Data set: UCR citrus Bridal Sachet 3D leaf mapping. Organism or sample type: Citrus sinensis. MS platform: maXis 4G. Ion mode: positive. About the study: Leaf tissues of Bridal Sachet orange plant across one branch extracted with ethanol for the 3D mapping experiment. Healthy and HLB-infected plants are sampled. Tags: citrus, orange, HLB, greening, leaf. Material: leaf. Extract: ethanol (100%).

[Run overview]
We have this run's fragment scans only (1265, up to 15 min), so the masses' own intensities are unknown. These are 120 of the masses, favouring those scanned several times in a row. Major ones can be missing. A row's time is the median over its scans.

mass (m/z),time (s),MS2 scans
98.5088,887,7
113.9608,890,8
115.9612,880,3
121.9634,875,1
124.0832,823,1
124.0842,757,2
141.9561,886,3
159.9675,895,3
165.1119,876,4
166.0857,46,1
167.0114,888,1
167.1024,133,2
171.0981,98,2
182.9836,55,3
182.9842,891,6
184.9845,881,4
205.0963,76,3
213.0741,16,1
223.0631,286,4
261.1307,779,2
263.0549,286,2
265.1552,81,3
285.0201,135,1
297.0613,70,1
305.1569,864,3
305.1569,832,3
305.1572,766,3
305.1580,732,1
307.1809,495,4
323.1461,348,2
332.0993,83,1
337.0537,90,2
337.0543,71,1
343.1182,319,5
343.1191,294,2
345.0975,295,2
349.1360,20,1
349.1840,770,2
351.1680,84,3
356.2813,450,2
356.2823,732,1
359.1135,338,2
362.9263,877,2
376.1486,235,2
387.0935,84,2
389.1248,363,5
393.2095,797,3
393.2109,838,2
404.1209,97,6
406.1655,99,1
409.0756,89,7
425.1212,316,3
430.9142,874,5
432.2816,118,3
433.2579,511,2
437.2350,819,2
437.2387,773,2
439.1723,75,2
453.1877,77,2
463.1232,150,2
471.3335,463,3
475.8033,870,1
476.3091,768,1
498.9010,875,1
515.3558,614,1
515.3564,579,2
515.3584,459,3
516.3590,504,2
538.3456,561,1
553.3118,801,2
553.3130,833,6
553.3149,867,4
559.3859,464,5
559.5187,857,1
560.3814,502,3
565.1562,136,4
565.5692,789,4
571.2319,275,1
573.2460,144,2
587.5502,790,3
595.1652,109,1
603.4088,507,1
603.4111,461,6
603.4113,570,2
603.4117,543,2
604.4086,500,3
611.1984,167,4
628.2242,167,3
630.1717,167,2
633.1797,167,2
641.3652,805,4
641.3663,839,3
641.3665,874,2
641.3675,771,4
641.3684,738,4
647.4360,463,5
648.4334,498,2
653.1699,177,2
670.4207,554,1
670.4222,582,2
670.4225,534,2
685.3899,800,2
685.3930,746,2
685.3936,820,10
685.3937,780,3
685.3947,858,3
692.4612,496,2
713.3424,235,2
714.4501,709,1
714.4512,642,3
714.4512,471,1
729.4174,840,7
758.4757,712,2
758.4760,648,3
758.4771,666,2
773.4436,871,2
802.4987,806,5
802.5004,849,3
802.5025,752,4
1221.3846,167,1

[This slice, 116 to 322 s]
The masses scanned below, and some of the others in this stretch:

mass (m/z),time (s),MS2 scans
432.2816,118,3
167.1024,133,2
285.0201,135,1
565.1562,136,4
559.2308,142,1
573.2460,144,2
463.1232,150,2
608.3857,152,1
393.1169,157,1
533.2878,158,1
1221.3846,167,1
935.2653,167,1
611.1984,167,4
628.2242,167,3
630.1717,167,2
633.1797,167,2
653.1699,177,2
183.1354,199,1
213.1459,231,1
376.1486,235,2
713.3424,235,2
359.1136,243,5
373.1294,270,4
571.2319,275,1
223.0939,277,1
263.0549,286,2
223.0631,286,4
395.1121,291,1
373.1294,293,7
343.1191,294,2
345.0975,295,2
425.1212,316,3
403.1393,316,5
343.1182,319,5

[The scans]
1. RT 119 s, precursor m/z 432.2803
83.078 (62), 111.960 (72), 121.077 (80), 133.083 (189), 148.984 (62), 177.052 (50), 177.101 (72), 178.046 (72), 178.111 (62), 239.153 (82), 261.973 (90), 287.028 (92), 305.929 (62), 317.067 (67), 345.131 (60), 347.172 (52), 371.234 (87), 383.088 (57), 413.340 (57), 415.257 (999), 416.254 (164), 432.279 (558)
Best ion formula, uncertain: C18H42NO10+. This scan alone may not settle the call.

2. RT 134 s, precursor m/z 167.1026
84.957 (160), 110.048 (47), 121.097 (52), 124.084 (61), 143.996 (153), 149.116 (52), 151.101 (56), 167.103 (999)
Likely siloxane background ion. This scan alone may not settle the call.

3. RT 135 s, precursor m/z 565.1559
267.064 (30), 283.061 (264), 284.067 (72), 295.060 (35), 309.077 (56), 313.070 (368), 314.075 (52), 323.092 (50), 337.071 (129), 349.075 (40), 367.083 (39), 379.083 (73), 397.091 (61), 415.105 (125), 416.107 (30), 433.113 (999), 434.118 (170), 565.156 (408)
C26H29O14+; most likely C26H28O14 as [M+H]+. No structure assigned. Likely class: Flavonoids.
Candidates for C26H28O14 [M+H]+, with the chance of each:
Isovitexin 2''-O-arabinoside, O=c1cc(-c2ccc(O)cc2)oc2cc(O)c(C3OC(CO)C(O)C(O)C3OC3OCC(O)C(O)C3O)c(O)c12, p=0.10
O=c1cc(-c2ccc(O)cc2)oc2c(C3OC(CO)C(O)C(O)C3OC3OCC(O)C(O)C3O)c(O)cc(O)c12, p=0.06
O=c1cc(-c2ccc(O)cc2)oc2c(C3OC(CO)C(O)C(O)C3OC3OC(CO)C(O)C3O)c(O)cc(O)c12, p=0.04
something else, p=0.80
Fragment ions:
283.061 C16H11O5+
309.077 C18H13O5+
313.070 C17H13O6+
323.092 C19H15O5+
337.071 C19H13O6+
349.075 C13H17O11+
379.083 C14H19O12+ (C12H10O2 lost)
397.091 C21H17O8+ (C5H12O6 lost)
415.105 C14H23O14+ (C12H6 lost)
433.113 C21H21O10+ (C5H8O4 lost)
565.156 C26H29O14+ (precursor)

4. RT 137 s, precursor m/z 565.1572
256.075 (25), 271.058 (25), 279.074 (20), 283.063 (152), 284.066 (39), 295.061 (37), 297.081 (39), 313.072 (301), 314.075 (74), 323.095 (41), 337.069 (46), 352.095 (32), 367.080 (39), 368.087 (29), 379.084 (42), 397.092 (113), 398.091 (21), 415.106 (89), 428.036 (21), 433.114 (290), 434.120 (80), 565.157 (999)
C26H29O14+; most likely C26H28O14 as [M+H]+. No structure assigned.
Candidates for C26H28O14 [M+H]+, with the chance of each:
Isovitexin 2''-O-arabinoside, O=c1cc(-c2ccc(O)cc2)oc2cc(O)c(C3OC(CO)C(O)C(O)C3OC3OCC(O)C(O)C3O)c(O)c12, p=0.10
O=c1cc(-c2ccc(O)cc2)oc2c(C3OC(CO)C(O)C(O)C3OC3OCC(O)C(O)C3O)c(O)cc(O)c12, p=0.06
O=c1cc(-c2ccc(O)cc2)oc2c(C3OC(CO)C(O)C(O)C3OC3OC(CO)C(O)C3O)c(O)cc(O)c12, p=0.04
something else, p=0.80
Fragment ions:
271.058 C15H11O5+
283.063 C9H15O10+
295.061 C17H11O5+
297.081 C10H17O10+
313.072 C17H13O6+
323.095 C12H19O10+
337.069 C19H13O6+
367.080 C20H15O7+ (C6H14O7 lost)
379.084 C14H19O12+ (C12H10O2 lost)
397.092 C21H17O8+ (C5H12O6 lost)
415.106 C14H23O14+ (C12H6 lost)
433.114 C21H21O10+ (C5H8O4 lost)
565.157 C26H29O14+ (precursor)

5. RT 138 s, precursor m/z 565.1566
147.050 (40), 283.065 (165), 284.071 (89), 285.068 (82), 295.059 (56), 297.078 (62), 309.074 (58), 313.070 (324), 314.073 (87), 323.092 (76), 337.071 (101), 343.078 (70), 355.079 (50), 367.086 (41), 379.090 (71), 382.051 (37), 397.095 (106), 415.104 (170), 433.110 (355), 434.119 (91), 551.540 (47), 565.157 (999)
C26H29O14+; most likely C26H28O14 as [M+H]+. No structure assigned.
Candidates for C26H28O14 [M+H]+, with the chance of each:
Isovitexin 2''-O-arabinoside, O=c1cc(-c2ccc(O)cc2)oc2cc(O)c(C3OC(CO)C(O)C(O)C3OC3OCC(O)C(O)C3O)c(O)c12, p=0.10
O=c1cc(-c2ccc(O)cc2)oc2c(C3OC(CO)C(O)C(O)C3OC3OCC(O)C(O)C3O)c(O)cc(O)c12, p=0.06
O=c1cc(-c2ccc(O)cc2)oc2c(C3OC(CO)C(O)C(O)C3OC3OC(CO)C(O)C3O)c(O)cc(O)c12, p=0.04
something else, p=0.80
Fragment ions:
283.065 C9H15O10+
295.059 C17H11O5+
297.078 C10H17O10+
309.074 C18H13O5+
313.070 C17H13O6+
323.092 C19H15O5+
337.071 C19H13O6+
343.078 C18H15O7+
355.079 C19H15O7+
367.086 C13H19O12+ (C13H10O2 lost)
397.095 C14H21O13+ (C12H8O lost)
433.110 C21H21O10+ (C5H8O4 lost)
565.157 C26H29O14+ (precursor)

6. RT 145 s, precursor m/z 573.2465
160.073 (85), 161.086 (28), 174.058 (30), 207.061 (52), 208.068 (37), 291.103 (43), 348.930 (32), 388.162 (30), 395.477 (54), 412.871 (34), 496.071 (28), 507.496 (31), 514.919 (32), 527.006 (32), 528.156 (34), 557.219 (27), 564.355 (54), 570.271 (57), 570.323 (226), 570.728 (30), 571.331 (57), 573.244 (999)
Best ion formula, uncertain: C29H37N2O10+. This scan alone may not settle the call.

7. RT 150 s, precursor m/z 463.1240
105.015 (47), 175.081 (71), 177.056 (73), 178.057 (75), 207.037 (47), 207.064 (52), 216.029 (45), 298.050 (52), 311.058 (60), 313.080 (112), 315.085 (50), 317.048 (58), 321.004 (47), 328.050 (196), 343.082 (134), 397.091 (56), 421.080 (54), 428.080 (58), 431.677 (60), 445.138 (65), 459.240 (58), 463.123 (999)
The ion is C22H23O11+. This scan alone may not settle the call.

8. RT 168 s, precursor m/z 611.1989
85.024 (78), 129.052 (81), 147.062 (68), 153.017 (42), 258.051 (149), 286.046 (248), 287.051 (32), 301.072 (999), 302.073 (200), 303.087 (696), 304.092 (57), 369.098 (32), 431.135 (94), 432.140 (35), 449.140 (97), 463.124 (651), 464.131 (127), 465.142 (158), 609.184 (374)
Likely Hesperidin, COc1ccc(C2CC(=O)c3c(O)cc(OC4OC(COC5OC(C)C(O)C(O)C5O)C(O)C(O)C4O)cc3O2)cc1O or a close isomer (C28H34O15, [M+H]+).
Candidates for C28H34O15 [M+H]+, with the chance of each:
Hesperidin, COc1ccc(C2CC(=O)c3c(O)cc(OC4OC(COC5OC(C)C(O)C(O)C5O)C(O)C(O)C4O)cc3O2)cc1O, p=0.35
Neohesperidin, COc1ccc(C2CC(=O)c3c(O)cc(OC4OC(CO)C(O)C(O)C4OC4OC(C)C(O)C(O)C4O)cc3O2)cc1O, p=0.04
Clematin, COc1cc(C2CC(=O)c3c(O)cc(OC4OC(COC5OC(C)C(O)C(O)C5O)C(O)C(O)C4O)cc3O2)ccc1O, p=0.04
COc1ccc(C=CC(=O)c2c(O)cc(OC3OC(CO)C(O)C(O)C3OC3OC(C)C(O)C(O)C3O)cc2O)cc1O, p=0.04
something else, p=0.53
Fragment ions:
153.017 C7H5O4+
301.072 C16H13O6+
303.087 C16H15O6+
449.140 C22H25O10+ (C6H10O5 lost)
463.124 C22H23O11+ (C6H12O4 lost)
465.142 C22H25O11+ (C6H10O4 lost)

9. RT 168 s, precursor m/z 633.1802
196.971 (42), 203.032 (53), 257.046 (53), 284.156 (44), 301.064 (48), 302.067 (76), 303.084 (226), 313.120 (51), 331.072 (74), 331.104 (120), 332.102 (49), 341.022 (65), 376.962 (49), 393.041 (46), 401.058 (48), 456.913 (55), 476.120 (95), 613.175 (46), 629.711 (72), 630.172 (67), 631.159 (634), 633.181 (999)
Comes out with scan 8, and together they fit one molecule, C28H34O15, as [M+H]+ there and [M+Na]+ here. That would make the ion C28H34NaO15+.

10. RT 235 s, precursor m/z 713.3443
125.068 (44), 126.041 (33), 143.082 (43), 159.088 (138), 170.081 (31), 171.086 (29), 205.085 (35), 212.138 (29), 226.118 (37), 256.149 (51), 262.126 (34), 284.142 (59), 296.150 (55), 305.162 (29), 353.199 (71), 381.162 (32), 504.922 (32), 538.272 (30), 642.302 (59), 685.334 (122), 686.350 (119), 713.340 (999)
C37H45N8O7+; most likely C37H44N8O7 as [M+H]+. No structure assigned. Likely class: Carboxylic acids and derivatives. This scan alone may not settle the call.
Candidates for C37H44N8O7 [M+H]+, with the chance of each:
CC1NC(=O)CNC(=O)CNC(=O)C(Cc2ccccc2)NC(=O)C(Cc2c[nH]c3ccccc23)NC(=O)C2CCCN2C(=O)C2CCCN2C1=O (in silico), p=0.19
something else, p=0.81
Fragment ions:
143.082 C6H11N2O2+
170.081 C8H12NO3+
171.086 C6H11N4O2+
205.085 C12H13O3+
212.138 C10H18N3O2+
226.118 C10H16N3O3+
642.302 C34H40N7O6+ (C3H5NO lost)
713.340 C37H45N8O7+ (precursor)

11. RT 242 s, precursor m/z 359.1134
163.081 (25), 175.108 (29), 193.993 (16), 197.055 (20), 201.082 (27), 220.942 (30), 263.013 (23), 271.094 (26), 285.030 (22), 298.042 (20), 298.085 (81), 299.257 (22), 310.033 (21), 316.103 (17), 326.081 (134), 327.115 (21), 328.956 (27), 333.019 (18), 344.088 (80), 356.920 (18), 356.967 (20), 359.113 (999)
C19H19O7+; most likely C19H18O7 as [M+H]+. No structure assigned.

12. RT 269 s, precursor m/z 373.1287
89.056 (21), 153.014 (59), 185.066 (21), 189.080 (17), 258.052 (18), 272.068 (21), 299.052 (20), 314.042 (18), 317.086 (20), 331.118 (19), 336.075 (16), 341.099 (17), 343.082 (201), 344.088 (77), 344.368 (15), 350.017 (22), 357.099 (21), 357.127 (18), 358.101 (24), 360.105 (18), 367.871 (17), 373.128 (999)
Best ion formula, uncertain: C20H21O7+.
Fragment ions:
185.066 C5H13O7+ (C15H8 lost)
299.052 C16H11O6+ (C4H10O lost)
331.118 C18H19O6+ (C2H2O lost)
341.099 C19H17O6+ (CH4O lost)
343.082 C18H15O7+ (C2H6 lost)
357.099 C19H17O7+ (CH4 lost)
373.128 C20H21O7+ (precursor)

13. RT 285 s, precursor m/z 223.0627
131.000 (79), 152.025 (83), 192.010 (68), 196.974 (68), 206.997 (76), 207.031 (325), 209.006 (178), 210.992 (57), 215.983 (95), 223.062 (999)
Likely siloxane background ion. This scan alone may not settle the call.

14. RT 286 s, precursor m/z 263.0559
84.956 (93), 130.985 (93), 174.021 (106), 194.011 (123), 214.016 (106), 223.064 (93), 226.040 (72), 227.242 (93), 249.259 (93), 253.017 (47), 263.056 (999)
Likely siloxane background ion. This scan alone may not settle the call.

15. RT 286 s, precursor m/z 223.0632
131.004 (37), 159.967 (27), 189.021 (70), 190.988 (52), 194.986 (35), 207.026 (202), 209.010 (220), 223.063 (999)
Likely siloxane background ion. This scan alone may not settle the call.

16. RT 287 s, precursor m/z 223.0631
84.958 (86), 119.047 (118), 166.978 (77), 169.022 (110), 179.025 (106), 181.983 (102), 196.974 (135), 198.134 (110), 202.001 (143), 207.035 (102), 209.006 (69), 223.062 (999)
Likely siloxane background ion. This scan alone may not settle the call.

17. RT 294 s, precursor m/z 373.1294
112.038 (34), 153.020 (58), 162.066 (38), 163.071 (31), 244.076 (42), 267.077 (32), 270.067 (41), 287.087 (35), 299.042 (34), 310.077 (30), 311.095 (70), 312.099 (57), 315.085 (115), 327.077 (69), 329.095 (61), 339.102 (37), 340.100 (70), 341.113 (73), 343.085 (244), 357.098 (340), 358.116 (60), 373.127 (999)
C20H21O7+; most likely C20H20O7 as [M+H]+. No structure assigned.

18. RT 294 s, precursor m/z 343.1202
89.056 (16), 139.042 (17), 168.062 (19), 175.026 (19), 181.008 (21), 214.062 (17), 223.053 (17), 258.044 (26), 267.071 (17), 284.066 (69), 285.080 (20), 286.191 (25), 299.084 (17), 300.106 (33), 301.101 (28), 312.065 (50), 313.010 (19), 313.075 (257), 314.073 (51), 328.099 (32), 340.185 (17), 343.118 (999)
The ion is C19H19O6+. This scan alone may not settle the call.

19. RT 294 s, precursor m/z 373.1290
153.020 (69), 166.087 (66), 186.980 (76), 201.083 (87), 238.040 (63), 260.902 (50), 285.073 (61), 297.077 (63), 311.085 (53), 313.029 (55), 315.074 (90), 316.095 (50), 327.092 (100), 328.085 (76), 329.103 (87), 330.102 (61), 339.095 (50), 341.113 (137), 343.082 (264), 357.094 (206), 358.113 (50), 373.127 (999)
Best ion formula, uncertain: C20H21O7+.

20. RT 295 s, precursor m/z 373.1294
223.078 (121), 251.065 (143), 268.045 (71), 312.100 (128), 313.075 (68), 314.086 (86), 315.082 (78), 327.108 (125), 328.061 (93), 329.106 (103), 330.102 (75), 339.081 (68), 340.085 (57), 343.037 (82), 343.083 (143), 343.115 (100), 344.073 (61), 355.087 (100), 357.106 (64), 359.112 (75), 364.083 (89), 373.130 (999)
The ion is C20H21O7+. This scan alone may not settle the call.

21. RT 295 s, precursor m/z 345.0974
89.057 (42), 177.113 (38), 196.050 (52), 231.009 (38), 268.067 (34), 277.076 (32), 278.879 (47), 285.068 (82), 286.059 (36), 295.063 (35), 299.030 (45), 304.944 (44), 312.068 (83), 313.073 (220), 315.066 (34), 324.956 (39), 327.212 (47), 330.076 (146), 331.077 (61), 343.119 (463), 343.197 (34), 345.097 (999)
Best ion formula, uncertain: C18H17O7+.

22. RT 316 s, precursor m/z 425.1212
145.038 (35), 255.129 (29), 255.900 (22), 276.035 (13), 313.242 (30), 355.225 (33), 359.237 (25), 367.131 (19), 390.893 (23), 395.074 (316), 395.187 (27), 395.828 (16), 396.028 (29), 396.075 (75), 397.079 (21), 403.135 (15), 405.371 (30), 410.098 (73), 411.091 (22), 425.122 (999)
C21H22NaO8+; most likely C21H22O8 as [M+Na]+. No structure assigned. Likely class: Flavonoids. This scan alone may not settle the call.
Fragment ions:
395.074 C19H16NaO8+ (C2H6 lost)
425.122 C21H22NaO8+ (precursor)

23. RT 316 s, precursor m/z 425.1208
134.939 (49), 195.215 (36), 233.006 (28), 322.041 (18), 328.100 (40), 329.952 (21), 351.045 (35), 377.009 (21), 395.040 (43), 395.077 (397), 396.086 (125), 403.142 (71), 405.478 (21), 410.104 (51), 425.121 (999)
The ion is C21H22NaO8+. This scan alone may not settle the call.

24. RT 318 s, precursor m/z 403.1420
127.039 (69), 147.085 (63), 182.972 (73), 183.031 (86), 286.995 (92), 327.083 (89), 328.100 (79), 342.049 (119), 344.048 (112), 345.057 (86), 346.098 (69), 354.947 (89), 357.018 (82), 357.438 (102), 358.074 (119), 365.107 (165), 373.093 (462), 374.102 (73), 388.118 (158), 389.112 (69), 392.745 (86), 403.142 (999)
Comes out with scan 22, and together they fit one molecule, C21H22O8, as [M+Na]+ there and [M+H]+ here. The ion is then C21H23O8+.

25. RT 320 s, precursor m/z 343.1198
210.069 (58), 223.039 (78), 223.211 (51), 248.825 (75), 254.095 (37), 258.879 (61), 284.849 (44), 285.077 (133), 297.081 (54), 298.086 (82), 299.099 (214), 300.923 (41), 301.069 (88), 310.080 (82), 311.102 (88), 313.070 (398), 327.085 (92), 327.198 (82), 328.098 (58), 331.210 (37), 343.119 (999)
The ion is C19H19O6+. This scan alone may not settle the call.

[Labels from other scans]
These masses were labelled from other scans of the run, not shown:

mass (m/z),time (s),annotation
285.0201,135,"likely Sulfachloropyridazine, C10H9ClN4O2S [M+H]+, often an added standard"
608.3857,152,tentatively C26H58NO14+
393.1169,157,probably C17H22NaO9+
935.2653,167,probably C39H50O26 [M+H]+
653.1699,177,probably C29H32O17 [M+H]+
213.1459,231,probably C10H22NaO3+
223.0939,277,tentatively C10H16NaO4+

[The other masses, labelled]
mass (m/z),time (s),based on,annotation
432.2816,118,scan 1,tentatively C18H42NO10+
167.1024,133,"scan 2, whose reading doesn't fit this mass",not assigned
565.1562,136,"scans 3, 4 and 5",probably C26H28O14 [M+H]+
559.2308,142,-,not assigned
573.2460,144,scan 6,tentatively C29H37N2O10+
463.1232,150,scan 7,probably C22H23O11+
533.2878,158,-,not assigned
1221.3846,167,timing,probably [2M+H]+ of the molecule that gives 611.1984 (likely Hesperidin or an isomer)
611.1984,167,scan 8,"likely Hesperidin or an isomer, C28H34O15 [M+H]+"
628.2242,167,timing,probably [M+NH4]+ of the molecule that gives 611.1984 (likely Hesperidin or an isomer)
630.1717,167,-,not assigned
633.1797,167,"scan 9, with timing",probably [M+Na]+ of the molecule that gives 611.1984 (likely Hesperidin or an isomer)
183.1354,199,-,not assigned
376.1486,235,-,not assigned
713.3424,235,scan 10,probably C37H44N8O7 [M+H]+
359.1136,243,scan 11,probably C19H18O7 [M+H]+
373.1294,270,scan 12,tentatively C20H21O7+
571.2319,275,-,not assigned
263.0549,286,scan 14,probably a siloxane background ion
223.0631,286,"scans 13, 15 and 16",probably a siloxane background ion
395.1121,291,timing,probably [M+Na]+ of the molecule that gives 373.1294 (C20H20O7)
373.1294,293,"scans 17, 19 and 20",probably C20H20O7 [M+H]+
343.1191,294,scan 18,probably C19H19O6+
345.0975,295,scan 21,tentatively C18H17O7+
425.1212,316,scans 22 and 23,probably C21H22O8 [M+Na]+
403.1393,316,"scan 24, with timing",probably [M+H]+ of the molecule that gives 425.1212 (C21H22O8)
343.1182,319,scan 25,probably C19H19O6+

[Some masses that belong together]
- At 167 s, 4 masses probably come from one molecule, likely Hesperidin or an isomer (C28H34O15): 611.1984 [M+H]+, 633.1797 [M+Na]+, 628.2242 [M+NH4]+ and 1221.3846 [2M+H]+.
- At 293 s, 2 masses probably come from one molecule, C20H20O7: 373.1294 [M+H]+ and 395.1121 [M+Na]+.
- At 316 s, 2 masses probably come from one molecule, C21H22O8: 425.1212 [M+Na]+ and 403.1393 [M+H]+.